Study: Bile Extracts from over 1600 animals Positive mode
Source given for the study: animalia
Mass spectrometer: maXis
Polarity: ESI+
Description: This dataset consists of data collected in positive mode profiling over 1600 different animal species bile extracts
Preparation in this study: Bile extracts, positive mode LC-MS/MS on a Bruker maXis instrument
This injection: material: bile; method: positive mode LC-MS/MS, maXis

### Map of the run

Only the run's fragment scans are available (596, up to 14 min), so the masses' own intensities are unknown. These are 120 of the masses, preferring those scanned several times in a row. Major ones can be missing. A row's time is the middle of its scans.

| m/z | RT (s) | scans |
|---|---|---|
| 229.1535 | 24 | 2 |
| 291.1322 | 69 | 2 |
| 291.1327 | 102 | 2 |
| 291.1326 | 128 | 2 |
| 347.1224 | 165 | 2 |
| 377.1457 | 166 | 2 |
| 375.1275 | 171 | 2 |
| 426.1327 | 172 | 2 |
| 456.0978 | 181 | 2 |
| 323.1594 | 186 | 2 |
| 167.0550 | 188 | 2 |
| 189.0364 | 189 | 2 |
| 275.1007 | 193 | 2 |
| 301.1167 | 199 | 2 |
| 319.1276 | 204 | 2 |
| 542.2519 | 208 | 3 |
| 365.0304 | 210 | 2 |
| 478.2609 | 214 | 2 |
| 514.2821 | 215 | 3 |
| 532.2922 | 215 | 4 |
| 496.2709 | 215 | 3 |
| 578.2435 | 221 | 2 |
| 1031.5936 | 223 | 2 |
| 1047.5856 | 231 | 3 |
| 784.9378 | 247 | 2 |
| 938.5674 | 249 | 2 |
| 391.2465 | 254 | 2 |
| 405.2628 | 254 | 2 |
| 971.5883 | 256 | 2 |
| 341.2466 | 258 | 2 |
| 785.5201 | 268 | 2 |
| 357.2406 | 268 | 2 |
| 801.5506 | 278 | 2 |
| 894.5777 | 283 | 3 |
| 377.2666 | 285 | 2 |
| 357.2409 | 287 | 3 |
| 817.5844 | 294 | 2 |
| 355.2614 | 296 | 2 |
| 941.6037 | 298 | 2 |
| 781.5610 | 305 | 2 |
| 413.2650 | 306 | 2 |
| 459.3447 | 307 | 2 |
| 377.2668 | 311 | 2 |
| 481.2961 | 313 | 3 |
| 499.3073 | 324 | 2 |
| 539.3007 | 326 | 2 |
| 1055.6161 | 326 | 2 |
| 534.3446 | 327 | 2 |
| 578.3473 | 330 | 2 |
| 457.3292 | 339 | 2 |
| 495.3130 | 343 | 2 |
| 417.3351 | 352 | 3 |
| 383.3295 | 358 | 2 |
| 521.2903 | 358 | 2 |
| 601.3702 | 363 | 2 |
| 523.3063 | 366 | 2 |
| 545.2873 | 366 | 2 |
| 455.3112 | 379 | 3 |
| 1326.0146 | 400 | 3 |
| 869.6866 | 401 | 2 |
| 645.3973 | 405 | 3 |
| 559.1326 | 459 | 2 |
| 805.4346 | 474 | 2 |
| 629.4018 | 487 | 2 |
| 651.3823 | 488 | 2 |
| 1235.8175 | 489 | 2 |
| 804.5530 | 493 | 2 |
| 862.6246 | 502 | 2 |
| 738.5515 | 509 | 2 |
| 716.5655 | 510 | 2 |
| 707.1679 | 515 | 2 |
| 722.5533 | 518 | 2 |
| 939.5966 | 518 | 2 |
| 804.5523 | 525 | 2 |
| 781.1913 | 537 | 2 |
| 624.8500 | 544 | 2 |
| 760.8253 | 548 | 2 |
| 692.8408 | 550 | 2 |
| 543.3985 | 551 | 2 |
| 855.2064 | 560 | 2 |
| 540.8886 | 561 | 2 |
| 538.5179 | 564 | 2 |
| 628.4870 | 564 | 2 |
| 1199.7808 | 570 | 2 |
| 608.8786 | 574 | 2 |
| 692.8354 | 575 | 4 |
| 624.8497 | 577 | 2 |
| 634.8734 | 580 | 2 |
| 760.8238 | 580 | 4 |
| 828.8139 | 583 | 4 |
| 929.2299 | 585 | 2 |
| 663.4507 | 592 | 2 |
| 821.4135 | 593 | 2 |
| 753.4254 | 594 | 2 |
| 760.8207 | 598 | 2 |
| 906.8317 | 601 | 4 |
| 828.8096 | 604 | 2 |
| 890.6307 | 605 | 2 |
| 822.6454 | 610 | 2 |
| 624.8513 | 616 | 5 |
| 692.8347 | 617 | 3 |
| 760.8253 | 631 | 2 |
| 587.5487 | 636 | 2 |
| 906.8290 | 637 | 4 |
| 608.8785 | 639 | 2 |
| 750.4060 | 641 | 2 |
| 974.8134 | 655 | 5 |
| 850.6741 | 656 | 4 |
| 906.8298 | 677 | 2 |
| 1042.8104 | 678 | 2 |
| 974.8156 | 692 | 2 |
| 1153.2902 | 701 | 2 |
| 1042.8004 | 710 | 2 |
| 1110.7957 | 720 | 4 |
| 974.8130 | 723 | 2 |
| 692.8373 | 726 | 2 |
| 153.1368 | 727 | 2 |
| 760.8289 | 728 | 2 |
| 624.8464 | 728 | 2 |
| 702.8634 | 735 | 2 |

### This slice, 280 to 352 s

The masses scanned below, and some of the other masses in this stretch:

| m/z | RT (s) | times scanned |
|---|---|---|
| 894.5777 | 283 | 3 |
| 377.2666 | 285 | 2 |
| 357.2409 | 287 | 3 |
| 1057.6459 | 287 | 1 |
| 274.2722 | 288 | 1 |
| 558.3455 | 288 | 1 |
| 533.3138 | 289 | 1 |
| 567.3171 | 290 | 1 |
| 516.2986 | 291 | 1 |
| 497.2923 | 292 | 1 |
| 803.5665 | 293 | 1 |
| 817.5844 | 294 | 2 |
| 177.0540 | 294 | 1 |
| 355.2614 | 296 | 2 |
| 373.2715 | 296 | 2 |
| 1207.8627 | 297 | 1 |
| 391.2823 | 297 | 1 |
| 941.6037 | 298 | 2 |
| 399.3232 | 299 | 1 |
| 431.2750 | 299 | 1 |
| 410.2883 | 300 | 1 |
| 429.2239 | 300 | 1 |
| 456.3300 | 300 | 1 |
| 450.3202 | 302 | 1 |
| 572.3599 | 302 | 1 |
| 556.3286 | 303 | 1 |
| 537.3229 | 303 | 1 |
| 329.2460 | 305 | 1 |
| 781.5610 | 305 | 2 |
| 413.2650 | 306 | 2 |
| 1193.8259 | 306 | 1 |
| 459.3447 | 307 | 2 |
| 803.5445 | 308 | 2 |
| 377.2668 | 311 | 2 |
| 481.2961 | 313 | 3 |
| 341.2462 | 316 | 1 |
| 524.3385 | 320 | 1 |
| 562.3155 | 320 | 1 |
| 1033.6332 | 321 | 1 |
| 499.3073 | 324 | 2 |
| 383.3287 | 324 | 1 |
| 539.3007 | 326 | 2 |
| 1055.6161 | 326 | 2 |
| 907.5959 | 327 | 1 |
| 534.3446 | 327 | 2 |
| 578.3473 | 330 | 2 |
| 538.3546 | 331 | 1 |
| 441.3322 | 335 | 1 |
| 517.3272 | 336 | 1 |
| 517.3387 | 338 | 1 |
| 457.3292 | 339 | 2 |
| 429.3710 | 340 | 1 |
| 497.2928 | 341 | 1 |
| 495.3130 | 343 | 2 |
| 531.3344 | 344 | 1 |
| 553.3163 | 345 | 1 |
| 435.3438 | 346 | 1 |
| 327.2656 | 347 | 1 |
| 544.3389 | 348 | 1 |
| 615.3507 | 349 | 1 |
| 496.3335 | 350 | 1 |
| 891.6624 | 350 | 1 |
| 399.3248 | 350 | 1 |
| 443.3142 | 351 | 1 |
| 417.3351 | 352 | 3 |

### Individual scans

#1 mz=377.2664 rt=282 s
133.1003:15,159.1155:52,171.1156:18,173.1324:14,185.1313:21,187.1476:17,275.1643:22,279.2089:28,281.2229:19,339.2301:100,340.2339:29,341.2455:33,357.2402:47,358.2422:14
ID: Composition C23H37O4+; not identified further. Likely class: Steroids and steroid derivatives.
Candidates, with the chance of each:
  Nor-3k, 7a-COOH, CC(CC(=O)O)C1CCC2C3C(O)CC4CC(=O)CCC4(C)C3CCC12C as [M+H]+: 0.10
  Norcholic acid, CC(CC(=O)O)C1CCC2C3C(O)CC4CC(O)CCC4(C)C3CC(O)C12C as [M+H-H2O]+: 0.08
  CC(CC(=O)O)C1CCC2C3C=CC4CC(O)CCC4(C)C3CC(O)C12C as [M+H]+: 0.04
  something else: 0.78
Peak assignments:
  341.2455 C23H33O2+ loss of 2 H2O
  281.2229 C21H29+
  279.2089 C21H27+
  275.1643 C17H23O3+
  187.1476 C14H19+
  185.1313 C14H17+
  173.1324 C13H17+
  171.1156 C13H15+
  159.1155 C12H15+
  133.1003 C10H13+

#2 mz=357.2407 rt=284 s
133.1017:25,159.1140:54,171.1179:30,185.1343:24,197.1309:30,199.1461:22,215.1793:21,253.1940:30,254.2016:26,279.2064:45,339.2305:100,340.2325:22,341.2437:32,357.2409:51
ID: Composition C23H33O3+; not identified further.
Candidates for C23H32O3 [M+H]+, with the chance of each:
  3-Methoxypregna-3,5-diene-21,17alpha-carbolactone, COC1=CC2=CCC3C(CCC4(C)C3CCC43CCC(=O)O3)C2(C)CC1: 0.15
  16-Dehydropregnenolone acetate, CC(=O)OC1CCC2(C)C(=CCC3C2CCC2(C)C(C(C)=O)=CCC32)C1: 0.09
  C=C1CC2(CCC3C4CC=C5CC(O)CCC5(C)C4CCC32C)OC1=O: 0.04
  something else: 0.72
Peak assignments:
  357.2409 C23H33O3+ (precursor)
  339.2305 C23H31O2+ loss of H2O
  279.2064 C21H27+ loss of C2H6O3
  253.1940 C19H25+
  215.1793 C16H23+
  199.1461 C15H19+
  197.1309 C15H17+
  171.1179 C13H15+
  133.1017 C10H13+

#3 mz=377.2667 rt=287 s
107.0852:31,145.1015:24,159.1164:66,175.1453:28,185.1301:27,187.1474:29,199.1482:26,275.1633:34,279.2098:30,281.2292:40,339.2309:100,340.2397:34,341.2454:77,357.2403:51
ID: Composition C23H37O4+; not identified further.
Candidates, with the chance of each:
  Nor-3k, 7a-COOH, CC(CC(=O)O)C1CCC2C3C(O)CC4CC(=O)CCC4(C)C3CCC12C as [M+H]+: 0.10
  Norcholic acid, CC(CC(=O)O)C1CCC2C3C(O)CC4CC(O)CCC4(C)C3CC(O)C12C as [M+H-H2O]+: 0.08
  CC(CC(=O)O)C1CCC2C3C=CC4CC(O)CCC4(C)C3CC(O)C12C as [M+H]+: 0.04
  something else: 0.78
Peak assignments:
  341.2454 C23H33O2+ loss of 2 H2O
  279.2098 C21H27+
  275.1633 C17H23O3+
  199.1482 C15H19+
  187.1474 C14H19+
  185.1301 C14H17+
  175.1453 C13H19+
  159.1164 C12H15+
  145.1015 C11H13+
  107.0852 C8H11+

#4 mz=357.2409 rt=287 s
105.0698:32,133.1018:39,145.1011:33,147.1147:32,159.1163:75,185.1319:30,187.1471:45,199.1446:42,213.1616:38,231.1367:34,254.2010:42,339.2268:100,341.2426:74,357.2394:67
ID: Tentative composition C23H33O3+.
Peak assignments:
  357.2394 C23H33O3+ (precursor)
  339.2268 C23H31O2+ loss of H2O
  231.1367 C15H19O2+
  213.1616 C16H21+
  187.1471 C14H19+
  185.1319 C14H17+
  159.1163 C12H15+
  147.1147 C11H15+
  145.1011 C11H13+
  133.1018 C10H13+
  105.0698 C8H9+

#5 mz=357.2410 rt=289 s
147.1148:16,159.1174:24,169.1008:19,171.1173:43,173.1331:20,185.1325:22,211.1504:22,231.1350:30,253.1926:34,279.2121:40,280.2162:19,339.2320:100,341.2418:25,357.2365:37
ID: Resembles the [M+H-2H2O]+ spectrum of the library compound (CC(CC(=O)O)C1CCC2C3C(O)CC4CC(O)CCC4(C)C3CC(O)C12C, m/z 359.2581); the precursor differs by -H2. Ion formula C23H33O3+. The formula is firmer than the structure.
Peak assignments:
  339.2320 C23H31O2+ loss of H2O
  279.2121 C21H27+ loss of C2H6O3
  253.1926 C19H25+
  231.1350 C15H19O2+
  185.1325 C14H17+
  173.1331 C13H17+
  171.1173 C13H15+
  169.1008 C13H13+
  159.1174 C12H15+
  147.1148 C11H15+

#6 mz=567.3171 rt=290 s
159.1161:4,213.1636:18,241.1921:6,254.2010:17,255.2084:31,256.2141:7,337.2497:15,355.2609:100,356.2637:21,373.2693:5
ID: Composition C30H47O10+; not identified further. Likely class: Steroids and steroid derivatives.
Peak assignments:
  373.2693 C24H37O3+
  355.2609 C24H35O2+
  337.2497 C24H33O+
  255.2084 C19H27+
  241.1921 C18H25+
  213.1636 C16H21+
  159.1161 C12H15+

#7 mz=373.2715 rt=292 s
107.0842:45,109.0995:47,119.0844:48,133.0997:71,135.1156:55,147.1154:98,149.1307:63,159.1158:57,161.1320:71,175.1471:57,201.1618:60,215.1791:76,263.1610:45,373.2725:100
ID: Composition C24H37O3+; not identified further. Likely class: Steroids and steroid derivatives.
Peak assignments:
  373.2725 C24H37O3+ (precursor)
  263.1610 C16H23O3+
  215.1791 C16H23+
  201.1618 C15H21+
  175.1471 C13H19+
  161.1320 C12H17+
  159.1158 C12H15+
  149.1307 C11H17+
  147.1154 C11H15+
  135.1156 C10H15+
  133.0997 C10H13+
  119.0844 C9H11+
  109.0995 C8H13+
  107.0842 C8H11+

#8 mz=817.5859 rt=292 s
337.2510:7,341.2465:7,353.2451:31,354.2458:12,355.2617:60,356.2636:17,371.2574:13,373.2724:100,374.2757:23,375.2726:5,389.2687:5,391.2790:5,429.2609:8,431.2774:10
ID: Tentative composition C48H81O10+. Likely class: Steroids and steroid derivatives.
Candidates for C24H40O5 [2M+H]+, with the chance of each:
  Muricholic acid, CC(CCC(=O)O)C1CCC2C3C(O)C(O)C4CC(O)CCC4(C)C3CCC12C: 0.21
  something else: 0.79
Peak assignments:
  431.2774 C26H39O5+
  429.2609 C26H37O5+
  391.2790 C24H39O4+
  389.2687 C24H37O4+
  375.2726 C20H39O6+
  373.2724 C24H37O3+
  371.2574 C24H35O3+
  355.2617 C24H35O2+
  353.2451 C24H33O2+
  341.2465 C23H33O2+
  337.2510 C24H33O+

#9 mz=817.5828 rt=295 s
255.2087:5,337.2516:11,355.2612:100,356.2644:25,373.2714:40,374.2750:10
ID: Composition C48H81O10+; not identified further.
Peak assignments:
  373.2714 C24H37O3+
  355.2612 C24H35O2+
  337.2516 C24H33O+
  255.2087 C19H27+

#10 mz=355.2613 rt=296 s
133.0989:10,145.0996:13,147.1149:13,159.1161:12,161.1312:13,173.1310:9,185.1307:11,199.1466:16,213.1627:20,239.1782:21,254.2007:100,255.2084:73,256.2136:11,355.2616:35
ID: Composition C24H35O2+; not identified further. Likely class: Steroids and steroid derivatives.
Peak assignments:
  355.2616 C24H35O2+ (precursor)
  255.2084 C19H27+
  239.1782 C18H23+
  213.1627 C16H21+
  199.1466 C15H19+
  185.1307 C14H17+
  173.1310 C13H17+
  161.1312 C12H17+
  159.1161 C12H15+
  147.1149 C11H15+
  145.0996 C11H13+
  133.0989 C10H13+

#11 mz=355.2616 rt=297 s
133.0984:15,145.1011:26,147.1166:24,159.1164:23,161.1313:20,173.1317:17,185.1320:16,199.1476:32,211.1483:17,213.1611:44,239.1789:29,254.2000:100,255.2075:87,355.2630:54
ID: Composition C24H35O2+; not identified further.
Peak assignments:
  355.2630 C24H35O2+ (precursor)
  255.2075 C19H27+
  239.1789 C18H23+
  213.1611 C16H21+
  211.1483 C16H19+
  199.1476 C15H19+
  185.1320 C14H17+
  173.1317 C13H17+
  161.1313 C12H17+
  159.1164 C12H15+
  147.1166 C11H15+
  145.1011 C11H13+

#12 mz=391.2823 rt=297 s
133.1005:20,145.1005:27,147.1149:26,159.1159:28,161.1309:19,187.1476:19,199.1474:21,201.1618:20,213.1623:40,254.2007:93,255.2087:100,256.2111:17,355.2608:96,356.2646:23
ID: [M+H-H2O]+ of C24H40O5; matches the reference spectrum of CC(CCC(=O)O)C1C(O)CC2C3C(O)CC4CC(O)CCC4(C)C3CCC21C.
Peak assignments:
  355.2608 C24H35O2+ loss of 2 H2O
  255.2087 C19H27+
  213.1623 C16H21+
  201.1618 C15H21+
  199.1474 C15H19+
  187.1476 C14H19+
  161.1309 C12H17+
  159.1159 C12H15+
  147.1149 C11H15+
  145.1005 C11H13+
  133.1005 C10H13+

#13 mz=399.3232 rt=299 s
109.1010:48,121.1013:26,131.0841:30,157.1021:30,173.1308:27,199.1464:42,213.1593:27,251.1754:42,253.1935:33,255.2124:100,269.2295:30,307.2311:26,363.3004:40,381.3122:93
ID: Composition C27H43O2+; not identified further.
Candidates, with the chance of each:
  Secalciferol, C=C1CCC(O)CC1=CC=C1CCCC2(C)C1CCC2C(C)CCC(O)C(C)(C)O as [M+H-H2O]+: 0.06
  CC(C)C(=O)C=CC(C)C1CCC2C3CC=C4CC(O)CCC4(C)C3CCC12C as [M+H]+: 0.04
  CC(C=CCC(C)(C)O)C1CCC2C3=CC=C4CC(O)CCC4(C)C3CCC21C as [M+H]+: 0.04
  something else: 0.86
Peak assignments:
  381.3122 C27H41O+ loss of H2O
  363.3004 C27H39+ loss of 2 H2O
  255.2124 C19H27+
  253.1935 C19H25+
  199.1464 C15H19+
  173.1308 C13H17+
  157.1021 C12H13+
  131.0841 C10H11+
  121.1013 C9H13+
  109.1010 C8H13+

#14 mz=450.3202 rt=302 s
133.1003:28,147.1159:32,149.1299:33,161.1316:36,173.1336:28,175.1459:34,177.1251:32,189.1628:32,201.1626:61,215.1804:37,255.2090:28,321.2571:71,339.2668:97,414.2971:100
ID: [M+H]+ of C26H43NO5. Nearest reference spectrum Glycoursodeoxycholic acid, C(NC(=O)CCC(C)C1CCC2C3C(O)CC4CC(O)CCC4(C)C3CCC12C)C(=O)O; the fit is partial, so an isomer is as likely. Alternative with the same formula: glycodeoxycholic acid (CC(CCC(=O)NCC(=O)O)C1CCC2C3CCC4CC(O)CCC4(C)C3CC(O)C12C).
Peak assignments:
  414.2971 C26H40NO3+ loss of 2 H2O
  339.2668 C24H35O+
  321.2571 C24H33+
  215.1804 C16H23+
  201.1626 C15H21+
  189.1628 C14H21+
  177.1251 C12H17O+
  175.1459 C13H19+
  173.1336 C13H17+
  161.1316 C12H17+
  147.1159 C11H15+
  133.1003 C10H13+

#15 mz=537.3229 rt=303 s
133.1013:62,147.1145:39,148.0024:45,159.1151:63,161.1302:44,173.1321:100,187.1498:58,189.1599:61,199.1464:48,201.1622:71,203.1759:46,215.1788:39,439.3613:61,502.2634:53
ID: Tentative composition C33H45O6+. This ion alone may not settle the call.
Peak assignments:
  215.1788 C16H23+
  201.1622 C15H21+
  199.1464 C15H19+
  173.1321 C13H17+
  161.1302 C12H17+
  159.1151 C12H15+
  147.1145 C11H15+
  133.1013 C10H13+

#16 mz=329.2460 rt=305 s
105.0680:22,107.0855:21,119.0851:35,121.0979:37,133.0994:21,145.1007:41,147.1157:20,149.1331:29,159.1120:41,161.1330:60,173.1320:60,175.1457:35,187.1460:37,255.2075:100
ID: Composition C22H33O2+; not identified further.
Peak assignments:
  255.2075 C19H27+ loss of C3H6O2
  187.1460 C14H19+
  175.1457 C13H19+
  173.1320 C13H17+
  161.1330 C12H17+
  149.1331 C11H17+
  147.1157 C11H15+
  145.1007 C11H13+
  133.0994 C10H13+
  119.0851 C9H11+
  107.0855 C8H11+
  105.0680 C8H9+

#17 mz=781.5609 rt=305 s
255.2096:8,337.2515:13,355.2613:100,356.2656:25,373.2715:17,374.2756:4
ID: Composition C48H77O8+; not identified further.
Peak assignments:
  373.2715 C24H37O3+
  355.2613 C24H35O2+
  337.2515 C24H33O+
  255.2096 C19H27+

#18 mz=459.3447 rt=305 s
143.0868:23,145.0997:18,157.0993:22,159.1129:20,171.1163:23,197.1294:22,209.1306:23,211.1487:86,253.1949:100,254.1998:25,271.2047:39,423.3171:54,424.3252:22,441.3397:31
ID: Composition C29H47O4+; not identified further.
Peak assignments:
  271.2047 C19H27O+
  253.1949 C19H25+
  211.1487 C16H19+
  209.1306 C16H17+
  197.1294 C15H17+
  171.1163 C13H15+
  157.0993 C12H13+
  145.0997 C11H13+

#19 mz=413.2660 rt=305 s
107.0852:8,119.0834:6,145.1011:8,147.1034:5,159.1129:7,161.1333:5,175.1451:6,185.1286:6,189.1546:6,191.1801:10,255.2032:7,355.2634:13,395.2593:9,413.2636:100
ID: Ion C24H38NaO4+, likely [M+Na]+ of C24H38O4; structure open. This scan alone may not settle the call.
Candidates for C24H38O4 [M+Na]+, with the chance of each:
  3alpha,7beta-Dihydroxy-5beta-chol-22-en-24-oic Acid, CC(C=CC(=O)O)C1CCC2C3C(O)CC4CC(O)CCC4(C)C3CCC12C: 0.22
  Apocholic acid, CC(CCC(=O)O)C1CCC2=C3CCC4CC(O)CCC4(C)C3CC(O)C21C: 0.04
  3beta,6beta-Dihydroxychol-4-en-24-oic Acid, CC(CCC(=O)O)C1CCC2C3CC(O)C4=CC(O)CCC4(C)C3CCC12C: 0.04
  something else: 0.70
Peak assignments:
  413.2636 C24H38NaO4+ (precursor)
  355.2634 C24H35O2+
  191.1801 C14H23+
  161.1333 C12H17+
  145.1011 C11H13+
  107.0852 C8H11+

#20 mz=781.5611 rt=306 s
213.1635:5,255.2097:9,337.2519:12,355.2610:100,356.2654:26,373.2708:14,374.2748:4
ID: Appears at about the same time as scan 19, and together they fit one molecule, C24H38O4, as [M+Na]+ there and [2M+H]+ here. The ion is then C48H77O8+.
Peak assignments:
  373.2708 C24H37O3+
  355.2610 C24H35O2+
  337.2519 C24H33O+
  255.2097 C19H27+
  213.1635 C16H21+

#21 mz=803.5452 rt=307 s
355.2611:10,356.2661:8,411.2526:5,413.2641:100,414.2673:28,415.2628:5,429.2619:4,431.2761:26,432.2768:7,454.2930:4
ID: Appears at about the same time as scan 19, and together they fit one molecule, C24H38O4, as [M+Na]+ there and [2M+Na]+ here. So this ion is probably C48H76NaO8+.

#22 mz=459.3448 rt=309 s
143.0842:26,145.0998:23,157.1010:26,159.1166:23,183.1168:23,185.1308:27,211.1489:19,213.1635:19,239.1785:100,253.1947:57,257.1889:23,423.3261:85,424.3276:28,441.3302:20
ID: Level 3: related to the [M+H-2H2O]+ ion of 5beta-Cholestane-3alpha,7alpha,12alpha,26-tetrol, CC(CO)CCCC(C)C1CCC2C3C(O)CC4CC(O)CCC4(C)C3CC(O)C12C, with +C2H2O2 (+58.0055 Da). Ion formula C29H47O4+. Treat the relationship as a lead only.
Peak assignments:
  441.3302 C29H45O3+ loss of H2O
  423.3261 C29H43O2+ loss of 2 H2O
  253.1947 C19H25+
  239.1785 C18H23+
  213.1635 C16H21+
  211.1489 C16H19+
  185.1308 C14H17+
  183.1168 C14H15+
  159.1166 C12H15+
  157.1010 C12H13+
  145.0998 C11H13+
  143.0842 C11H11+

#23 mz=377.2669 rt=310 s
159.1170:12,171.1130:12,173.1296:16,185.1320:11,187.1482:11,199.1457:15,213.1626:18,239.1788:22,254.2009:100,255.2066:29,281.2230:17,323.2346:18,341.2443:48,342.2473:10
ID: Composition C23H37O4+; not identified further. Likely class: Steroids and steroid derivatives.
Peak assignments:
  341.2443 C23H33O2+ loss of 2 H2O
  323.2346 C23H31O+ loss of 3 H2O
  281.2230 C21H29+
  213.1626 C16H21+
  199.1457 C15H19+
  187.1482 C14H19+
  185.1320 C14H17+
  159.1170 C12H15+

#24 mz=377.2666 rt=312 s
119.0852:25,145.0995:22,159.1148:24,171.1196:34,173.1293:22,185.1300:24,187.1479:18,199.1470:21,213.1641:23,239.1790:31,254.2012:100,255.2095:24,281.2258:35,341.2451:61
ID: Composition C23H37O4+; not identified further.
Peak assignments:
  341.2451 C23H33O2+ loss of 2 H2O
  281.2258 C21H29+
  255.2095 C19H27+
  213.1641 C16H21+
  199.1470 C15H19+
  187.1479 C14H19+
  185.1300 C14H17+
  159.1148 C12H15+
  145.0995 C11H13+
  119.0852 C9H11+

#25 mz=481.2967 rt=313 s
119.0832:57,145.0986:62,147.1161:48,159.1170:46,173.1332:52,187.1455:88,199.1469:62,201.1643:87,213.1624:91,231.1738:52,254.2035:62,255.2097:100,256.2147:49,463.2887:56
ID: Ion C27H45O5S+, likely [M+H-2H2O]+ of C27H48O7S; structure open. This scan alone may not settle the call.
Peak assignments:
  463.2887 C27H43O4S+ loss of H2O
  255.2097 C19H27+
  231.1738 C16H23O+
  213.1624 C16H21+
  199.1469 C15H19+
  187.1455 C14H19+
  159.1170 C12H15+
  147.1161 C11H15+
  119.0832 C9H11+

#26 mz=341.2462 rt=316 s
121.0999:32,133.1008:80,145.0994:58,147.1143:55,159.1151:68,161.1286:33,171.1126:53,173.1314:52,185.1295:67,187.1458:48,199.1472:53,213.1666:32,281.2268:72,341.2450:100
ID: Ion C23H33O2+, likely [M+H-2H2O]+ of C23H36O4; structure open.
Peak assignments:
  341.2450 C23H33O2+ (precursor)
  281.2268 C21H29+ loss of C2H4O2
  199.1472 C15H19+
  187.1458 C14H19+
  185.1295 C14H17+
  173.1314 C13H17+
  159.1151 C12H15+
  145.0994 C11H13+
  133.1008 C10H13+
  121.0999 C9H13+

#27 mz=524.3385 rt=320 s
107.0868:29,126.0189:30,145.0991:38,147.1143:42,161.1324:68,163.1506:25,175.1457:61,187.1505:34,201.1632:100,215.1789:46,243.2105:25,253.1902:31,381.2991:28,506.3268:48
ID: Composition C29H50NO5S+; not identified further.
Candidates for C29H51NO6S [M+H-H2O]+, with the chance of each:
  3alpha,7alpha-dihydroxy-5beta-cholestan-26-oyl taurine, CC(CCCC(C)C1CCC2C3C(O)CC4CC(O)CCC4(C)C3CCC12C)C(=O)NCCS(=O)(=O)O: 0.43
  something else: 0.57
Peak assignments:
  506.3268 C29H48NO4S+ loss of H2O
  381.2991 C23H41O4+
  215.1789 C16H23+
  201.1632 C15H21+
  187.1505 C11H23S+
  175.1457 C13H19+
  161.1324 C12H17+
  147.1143 C11H15+
  145.0991 C11H13+
  126.0189 C5H4NO3+
  107.0868 C8H11+

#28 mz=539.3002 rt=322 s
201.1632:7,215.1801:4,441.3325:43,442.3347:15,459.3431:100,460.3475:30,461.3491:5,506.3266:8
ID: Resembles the [M+Na]+ spectrum of a known compound (CC(CCCC(C)(O)COS(=O)(=O)O)C1CCC2C3C(O)CC4CC(O)CCC4(C)C3CC(O)C12C, m/z 555.2962); the precursor differs by -O. That gives C27H48O7S ([M+Na]+). Most simply one oxygen fewer (a deoxy form), position undetermined. Treat the relationship as a lead only.
Peak assignments:
  459.3431 C27H48NaO4+ loss of SO3
  441.3325 C27H46NaO3+ loss of H2O4S

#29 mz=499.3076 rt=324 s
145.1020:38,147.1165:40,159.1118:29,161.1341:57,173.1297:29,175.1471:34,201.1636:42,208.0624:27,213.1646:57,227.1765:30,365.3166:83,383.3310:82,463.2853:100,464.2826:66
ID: Tentative composition C27H47O6S+.
Peak assignments:
  463.2853 C27H43O4S+ loss of 2 H2O
  383.3310 C24H47OS+
  227.1765 C17H23+
  201.1636 C15H21+
  175.1471 C13H19+
  173.1297 C13H17+
  161.1341 C9H21S+
  147.1165 C11H15+

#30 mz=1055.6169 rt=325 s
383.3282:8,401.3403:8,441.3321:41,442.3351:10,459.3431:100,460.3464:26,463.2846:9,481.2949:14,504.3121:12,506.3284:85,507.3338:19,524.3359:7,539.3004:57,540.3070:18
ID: Comes out with scan 28, and the two masses fit one molecule, C27H48O7S, as [M+Na]+ there and [2M+Na]+ here. That would make the ion C54H96NaO14S2+.

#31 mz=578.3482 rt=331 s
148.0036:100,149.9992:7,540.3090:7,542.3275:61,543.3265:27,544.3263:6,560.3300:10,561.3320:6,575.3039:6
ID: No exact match. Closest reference: Taurodeoxycholic acid, CC(CCC(=O)NCCS(=O)(=O)O)C1CCC2C3CCC4CC(O)CCC4(C)C3CC(O)C12C ([M+Na]+ 522.2860), shifted by +56.0626 (+C4H8). Formula C30H53NO6S, [M+Na]+. The formula is firmer than the structure.
Peak assignments:
  560.3300 C30H51NNaO5S+ loss of H2O

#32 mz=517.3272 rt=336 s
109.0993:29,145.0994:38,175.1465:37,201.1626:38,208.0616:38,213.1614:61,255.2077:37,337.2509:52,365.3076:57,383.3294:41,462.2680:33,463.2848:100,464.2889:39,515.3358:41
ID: Tentative composition C27H50O7P+. Likely class: Steroids and steroid derivatives.
Peak assignments:
  463.2848 C23H44O7P+ loss of C4H6
  365.3076 C23H41O3+
  255.2077 C19H27+
  213.1614 C16H21+
  201.1626 C15H21+
  175.1465 C13H19+
  145.0994 C11H13+
  109.0993 C8H13+

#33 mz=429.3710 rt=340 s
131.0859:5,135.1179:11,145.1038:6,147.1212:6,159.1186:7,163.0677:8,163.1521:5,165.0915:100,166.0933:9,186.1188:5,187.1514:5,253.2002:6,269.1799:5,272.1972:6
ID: Tentative composition C29H49O2+.
Peak assignments:
  165.0915 C10H13O2+
  135.1179 C10H15+
  131.0859 C10H11+

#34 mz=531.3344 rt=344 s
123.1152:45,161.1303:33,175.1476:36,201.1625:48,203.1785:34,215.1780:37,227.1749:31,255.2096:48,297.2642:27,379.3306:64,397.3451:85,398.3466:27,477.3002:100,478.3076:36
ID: Ion C28H51O7S+, likely [M+H]+ of C28H50O7S; structure open.
Peak assignments:
  477.3002 C28H45O4S+ loss of 3 H2O
  397.3451 C25H49OS+
  255.2096 C19H27+
  215.1780 C16H23+
  203.1785 C15H23+
  201.1625 C15H21+
  175.1476 C13H19+
  161.1303 C12H17+
  123.1152 C9H15+

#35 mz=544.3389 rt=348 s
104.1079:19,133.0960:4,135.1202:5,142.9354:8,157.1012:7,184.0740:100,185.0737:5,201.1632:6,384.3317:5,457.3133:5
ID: Level 3: LPC 20:4 | C28H50NO7P | [M+H]+.
Peak assignments:
  201.1632 C15H21+
  157.1012 C12H13+
  104.1079 C5H14NO+

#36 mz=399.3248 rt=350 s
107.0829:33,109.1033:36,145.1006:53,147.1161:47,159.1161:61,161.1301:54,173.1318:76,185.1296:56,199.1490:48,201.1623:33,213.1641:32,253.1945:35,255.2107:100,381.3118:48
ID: Composition C27H43O2+; not identified further.
Peak assignments:
  381.3118 C27H41O+ loss of H2O
  255.2107 C19H27+
  253.1945 C19H25+
  213.1641 C16H21+
  201.1623 C15H21+
  199.1490 C15H19+
  185.1296 C14H17+
  173.1318 C13H17+
  161.1301 C12H17+
  159.1161 C12H15+
  147.1161 C11H15+
  145.1006 C11H13+

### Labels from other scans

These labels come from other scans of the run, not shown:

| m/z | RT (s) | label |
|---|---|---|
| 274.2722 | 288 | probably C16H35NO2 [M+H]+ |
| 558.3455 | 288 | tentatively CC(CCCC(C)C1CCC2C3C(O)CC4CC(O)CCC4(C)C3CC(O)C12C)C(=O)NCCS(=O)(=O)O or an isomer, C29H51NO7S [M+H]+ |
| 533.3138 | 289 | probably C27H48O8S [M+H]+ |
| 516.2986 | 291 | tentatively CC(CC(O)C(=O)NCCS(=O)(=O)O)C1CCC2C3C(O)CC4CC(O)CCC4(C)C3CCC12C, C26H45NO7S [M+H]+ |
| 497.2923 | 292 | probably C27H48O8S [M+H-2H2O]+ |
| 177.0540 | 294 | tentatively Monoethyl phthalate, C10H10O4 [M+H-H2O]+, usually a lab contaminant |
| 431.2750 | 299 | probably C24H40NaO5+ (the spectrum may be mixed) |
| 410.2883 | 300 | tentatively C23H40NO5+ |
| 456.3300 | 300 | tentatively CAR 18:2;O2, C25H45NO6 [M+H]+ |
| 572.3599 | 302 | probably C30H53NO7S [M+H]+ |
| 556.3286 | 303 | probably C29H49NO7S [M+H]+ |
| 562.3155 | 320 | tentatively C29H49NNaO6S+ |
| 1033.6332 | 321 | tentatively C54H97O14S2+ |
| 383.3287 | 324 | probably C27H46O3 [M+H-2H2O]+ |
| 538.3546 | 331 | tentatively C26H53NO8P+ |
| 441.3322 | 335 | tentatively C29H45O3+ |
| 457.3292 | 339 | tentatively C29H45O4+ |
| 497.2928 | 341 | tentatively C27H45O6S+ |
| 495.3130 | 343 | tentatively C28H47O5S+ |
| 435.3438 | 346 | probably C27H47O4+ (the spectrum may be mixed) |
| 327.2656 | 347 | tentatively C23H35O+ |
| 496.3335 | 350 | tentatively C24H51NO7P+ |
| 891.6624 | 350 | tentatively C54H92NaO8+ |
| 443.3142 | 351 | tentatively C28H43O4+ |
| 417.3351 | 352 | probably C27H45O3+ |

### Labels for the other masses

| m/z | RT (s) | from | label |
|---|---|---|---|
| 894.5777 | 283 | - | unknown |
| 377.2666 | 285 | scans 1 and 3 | C23H37O4+ |
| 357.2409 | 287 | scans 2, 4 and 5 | C23H33O3+ |
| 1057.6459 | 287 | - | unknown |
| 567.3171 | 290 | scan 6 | C30H47O10+ |
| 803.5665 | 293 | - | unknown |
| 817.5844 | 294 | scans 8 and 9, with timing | probably [2M+H]+ of the molecule that gives 391.2823 (C24H40O5) |
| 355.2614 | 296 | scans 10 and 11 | C24H35O2+ |
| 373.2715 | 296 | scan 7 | C24H37O3+ |
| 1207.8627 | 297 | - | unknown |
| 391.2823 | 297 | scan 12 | putatively CC(CCC(=O)O)C1C(O)CC2C3C(O)CC4CC(O)CCC4(C)C3CCC21C, C24H40O5 [M+H-H2O]+ |
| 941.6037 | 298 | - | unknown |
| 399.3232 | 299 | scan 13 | C27H43O2+ |
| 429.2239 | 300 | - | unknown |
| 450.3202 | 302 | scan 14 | tentatively Glycoursodeoxycholic acid or an isomer, C26H43NO5 [M+H]+ |
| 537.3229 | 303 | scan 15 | tentatively C33H45O6+ |
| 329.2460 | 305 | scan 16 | C22H33O2+ |
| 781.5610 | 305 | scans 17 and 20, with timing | probably [2M+H]+ of the molecule that gives 413.2650 (C24H38O4) |
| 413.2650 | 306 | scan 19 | probably C24H38O4 [M+Na]+ |
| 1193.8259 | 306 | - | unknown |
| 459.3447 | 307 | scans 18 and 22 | C29H47O4+ |
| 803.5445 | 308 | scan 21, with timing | probably [2M+Na]+ of the molecule that gives 413.2650 (C24H38O4) |
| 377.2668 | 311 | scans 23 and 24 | C23H37O4+ |
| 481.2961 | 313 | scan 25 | probably C27H48O7S [M+H-2H2O]+ |
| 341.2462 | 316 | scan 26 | probably C23H36O4 [M+H-2H2O]+ |
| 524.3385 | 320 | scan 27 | C29H50NO5S+ |
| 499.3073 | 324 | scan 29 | tentatively C27H47O6S+ |
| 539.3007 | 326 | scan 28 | probably C27H48O7S [M+Na]+ |
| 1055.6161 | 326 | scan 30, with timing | probably [2M+Na]+ of the molecule that gives 539.3007 (C27H48O7S) |
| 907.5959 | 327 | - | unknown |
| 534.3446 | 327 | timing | probably [M+NH4]+ of the molecule that gives 539.3007 (C27H48O7S) |
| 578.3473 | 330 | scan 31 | probably C30H53NO6S [M+Na]+ |
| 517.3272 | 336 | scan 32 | tentatively C27H50O7P+ |
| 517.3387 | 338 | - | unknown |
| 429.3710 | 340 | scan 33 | tentatively C29H49O2+ |
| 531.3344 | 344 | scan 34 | probably C28H50O7S [M+H]+ |
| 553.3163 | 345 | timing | probably [M+Na]+ of the molecule that gives 531.3344 (C28H50O7S) |
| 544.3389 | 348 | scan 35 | LPC 20:4, C28H50NO7P [M+H]+ |
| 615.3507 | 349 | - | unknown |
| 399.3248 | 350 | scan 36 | C27H43O2+ |

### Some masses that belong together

- At 297 s, 2 masses probably come from one molecule, putatively CC(CCC(=O)O)C1C(O)CC2C3C(O)CC4CC(O)CCC4(C)C3CCC21C (C24H40O5): 391.2823 [M+H-H2O]+ and 817.5844 [2M+H]+.
- At 306 s, 3 masses probably come from one molecule, C24H38O4: 413.2650 [M+Na]+, 781.5610 [2M+H]+ and 803.5445 [2M+Na]+.
- At 326 s, 3 masses probably come from one molecule, C27H48O7S: 539.3007 [M+Na]+, 534.3446 [M+NH4]+ and 1055.6161 [2M+Na]+.
- At 344 s, 2 masses probably come from one molecule, C28H50O7S: 531.3344 [M+H]+ and 553.3163 [M+Na]+.